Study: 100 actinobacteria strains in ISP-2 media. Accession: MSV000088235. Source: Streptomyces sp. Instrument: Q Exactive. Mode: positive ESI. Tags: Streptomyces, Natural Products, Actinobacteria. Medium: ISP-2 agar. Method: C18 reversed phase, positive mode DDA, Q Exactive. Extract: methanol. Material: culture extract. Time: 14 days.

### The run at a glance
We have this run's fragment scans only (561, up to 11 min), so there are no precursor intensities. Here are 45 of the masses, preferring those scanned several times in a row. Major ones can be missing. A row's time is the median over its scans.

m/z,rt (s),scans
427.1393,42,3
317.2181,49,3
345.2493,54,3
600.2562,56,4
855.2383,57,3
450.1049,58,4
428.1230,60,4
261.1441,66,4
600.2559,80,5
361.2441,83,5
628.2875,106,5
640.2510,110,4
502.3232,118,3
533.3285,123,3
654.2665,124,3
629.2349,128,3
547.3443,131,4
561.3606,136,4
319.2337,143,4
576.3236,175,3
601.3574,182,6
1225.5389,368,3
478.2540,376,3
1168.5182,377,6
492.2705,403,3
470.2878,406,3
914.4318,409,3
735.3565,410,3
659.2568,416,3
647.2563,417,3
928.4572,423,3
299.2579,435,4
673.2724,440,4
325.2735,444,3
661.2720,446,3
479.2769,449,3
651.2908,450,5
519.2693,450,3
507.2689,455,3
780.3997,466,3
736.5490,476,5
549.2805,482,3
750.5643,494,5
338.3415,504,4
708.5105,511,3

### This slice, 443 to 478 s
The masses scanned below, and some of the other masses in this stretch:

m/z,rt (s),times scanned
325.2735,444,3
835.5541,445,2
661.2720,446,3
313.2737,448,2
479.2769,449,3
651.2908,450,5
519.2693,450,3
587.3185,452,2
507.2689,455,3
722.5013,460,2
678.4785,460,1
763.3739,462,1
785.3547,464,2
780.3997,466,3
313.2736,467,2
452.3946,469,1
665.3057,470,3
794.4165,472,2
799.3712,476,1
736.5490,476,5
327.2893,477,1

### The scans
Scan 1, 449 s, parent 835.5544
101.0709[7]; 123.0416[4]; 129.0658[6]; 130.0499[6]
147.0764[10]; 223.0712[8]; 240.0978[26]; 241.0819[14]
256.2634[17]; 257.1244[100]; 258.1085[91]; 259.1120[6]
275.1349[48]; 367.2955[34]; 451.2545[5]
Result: Small ions: 147.0764 C5H11N2O3+, 130.0499 C5H8NO3+, 129.0658 C5H9N2O2+, 101.0709 C4H9N2O+. No formula scored well. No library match.

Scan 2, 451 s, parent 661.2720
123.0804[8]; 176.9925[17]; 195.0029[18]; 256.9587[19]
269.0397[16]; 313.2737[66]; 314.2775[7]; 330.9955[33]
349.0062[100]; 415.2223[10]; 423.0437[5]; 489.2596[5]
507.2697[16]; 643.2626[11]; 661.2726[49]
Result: Precursor loses H2O to 643.2626. Small ions: 123.0804 C8H11O+. No formula scored well. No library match.

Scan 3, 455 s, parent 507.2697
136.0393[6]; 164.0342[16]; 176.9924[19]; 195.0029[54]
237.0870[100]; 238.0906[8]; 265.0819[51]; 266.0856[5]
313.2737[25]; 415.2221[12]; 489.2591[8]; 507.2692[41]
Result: Likely the lipid LPG 16:0 (C22H45O9P, [M+Na]+). A better scan would help confirm this.
Peak assignments:
  m/z 176.9924 C3H7NaO5P+
  m/z 195.0029 C3H9NaO6P+
  m/z 237.0870 C7H19NaO5P+
  m/z 265.0819 C8H19NaO6P+
  m/z 313.2737 C19H37O3+
  m/z 415.2221 C19H37NaO6P+
  m/z 489.2591 C22H43NaO8P+
  m/z 507.2692 C22H45NaO9P+ (precursor)

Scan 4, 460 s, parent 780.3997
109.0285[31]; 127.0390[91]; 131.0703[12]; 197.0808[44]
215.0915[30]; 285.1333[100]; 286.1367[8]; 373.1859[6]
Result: Small ions: 131.0703 C6H11O3+, 127.0390 C6H7O3+, 109.0285 C6H5O2+. No formula scored well. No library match.

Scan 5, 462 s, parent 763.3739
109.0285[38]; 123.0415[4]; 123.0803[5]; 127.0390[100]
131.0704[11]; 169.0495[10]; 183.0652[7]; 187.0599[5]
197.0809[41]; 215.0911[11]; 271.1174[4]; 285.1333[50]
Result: Ion formula probably C36H59O17+.
Peak assignments:
  m/z 109.0285 C6H5O2+
  m/z 123.0803 C8H11O+
  m/z 127.0390 C6H7O3+
  m/z 131.0704 C6H11O3+
  m/z 169.0495 C8H9O4+
  m/z 183.0652 C9H11O4+
  m/z 187.0599 C8H11O5+
  m/z 197.0809 C10H13O4+
  m/z 215.0911 C10H15O5+
  m/z 271.1174 C13H19O6+
  m/z 285.1333 C14H21O6+

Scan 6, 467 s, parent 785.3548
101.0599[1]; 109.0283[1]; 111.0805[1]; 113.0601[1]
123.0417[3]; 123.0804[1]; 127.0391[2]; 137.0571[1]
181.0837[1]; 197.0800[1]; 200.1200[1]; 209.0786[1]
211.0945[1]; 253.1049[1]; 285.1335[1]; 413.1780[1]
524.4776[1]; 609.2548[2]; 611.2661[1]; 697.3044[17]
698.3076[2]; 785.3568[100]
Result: Ion formula probably C36H58NaO17+.
Peak assignments:
  m/z 101.0599 C5H9O2+
  m/z 109.0283 C6H5O2+
  m/z 111.0805 C7H11O+
  m/z 113.0601 C6H9O2+
  m/z 123.0417 C5H8NaO2+
  m/z 123.0804 C8H11O+
  m/z 127.0391 C6H7O3+
  m/z 137.0571 C6H10NaO2+
  m/z 181.0837 C8H14NaO3+
  m/z 197.0800 C10H13O4+
  m/z 209.0786 C9H14NaO4+
  m/z 211.0945 C9H16NaO4+
  m/z 253.1049 C11H18NaO5+
  m/z 285.1335 C14H21O6+
  m/z 413.1780 C18H30NaO9+
  m/z 611.2661 C28H44NaO13+
  m/z 785.3568 C36H58NaO17+ (precursor)

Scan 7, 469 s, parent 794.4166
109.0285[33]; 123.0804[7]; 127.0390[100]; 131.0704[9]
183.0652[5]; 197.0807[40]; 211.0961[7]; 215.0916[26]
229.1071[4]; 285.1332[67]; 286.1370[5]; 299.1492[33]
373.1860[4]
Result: Small ions: 131.0704 C6H11O3+, 127.0390 C6H7O3+, 123.0804 C8H11O+, 109.0285 C6H5O2+. No formula scored well. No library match.

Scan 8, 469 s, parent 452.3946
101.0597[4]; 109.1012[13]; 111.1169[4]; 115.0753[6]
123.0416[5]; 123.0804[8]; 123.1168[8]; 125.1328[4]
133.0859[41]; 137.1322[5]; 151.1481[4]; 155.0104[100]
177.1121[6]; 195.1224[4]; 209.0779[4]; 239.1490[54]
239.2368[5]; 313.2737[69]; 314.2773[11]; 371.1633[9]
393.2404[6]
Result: Ion formula probably C24H54NO6+. A better scan would help confirm this. Some main peaks are unassigned, so the spectrum may be mixed.

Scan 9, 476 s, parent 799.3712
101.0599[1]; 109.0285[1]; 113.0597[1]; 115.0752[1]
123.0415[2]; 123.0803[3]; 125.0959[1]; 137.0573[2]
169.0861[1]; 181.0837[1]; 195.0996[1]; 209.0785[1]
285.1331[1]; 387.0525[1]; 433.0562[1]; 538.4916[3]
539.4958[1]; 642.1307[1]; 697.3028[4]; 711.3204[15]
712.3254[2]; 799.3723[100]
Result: Small ions: 169.0861 C9H13O3+, 125.0959 C8H13O+, 123.0803 C8H11O+, 115.0752 C6H11O2+, 113.0597 C6H9O2+, 109.0285 C6H5O2+, 101.0599 C5H9O2+. No formula scored well. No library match.

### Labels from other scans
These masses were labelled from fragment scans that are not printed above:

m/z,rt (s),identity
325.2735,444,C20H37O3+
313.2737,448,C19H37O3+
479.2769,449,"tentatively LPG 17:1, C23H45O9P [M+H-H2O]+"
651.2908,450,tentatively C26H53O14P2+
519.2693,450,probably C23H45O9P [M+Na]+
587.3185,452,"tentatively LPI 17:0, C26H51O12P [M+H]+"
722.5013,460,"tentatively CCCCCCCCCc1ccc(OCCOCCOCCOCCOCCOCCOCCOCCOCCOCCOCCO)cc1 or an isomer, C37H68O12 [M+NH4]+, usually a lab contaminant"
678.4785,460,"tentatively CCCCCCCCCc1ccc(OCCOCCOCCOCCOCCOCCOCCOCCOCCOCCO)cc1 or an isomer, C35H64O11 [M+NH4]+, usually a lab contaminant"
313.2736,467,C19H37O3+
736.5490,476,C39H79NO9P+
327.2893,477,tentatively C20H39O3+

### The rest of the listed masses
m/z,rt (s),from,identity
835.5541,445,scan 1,unassigned
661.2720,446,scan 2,unassigned
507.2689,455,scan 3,"likely LPG 16:0, C22H45O9P [M+Na]+"
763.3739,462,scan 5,tentatively C36H59O17+
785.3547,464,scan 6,tentatively C36H58NaO17+
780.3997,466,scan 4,unassigned
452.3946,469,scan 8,tentatively C24H54NO6+ (the spectrum may be mixed)
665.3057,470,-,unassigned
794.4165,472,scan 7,unassigned
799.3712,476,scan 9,unassigned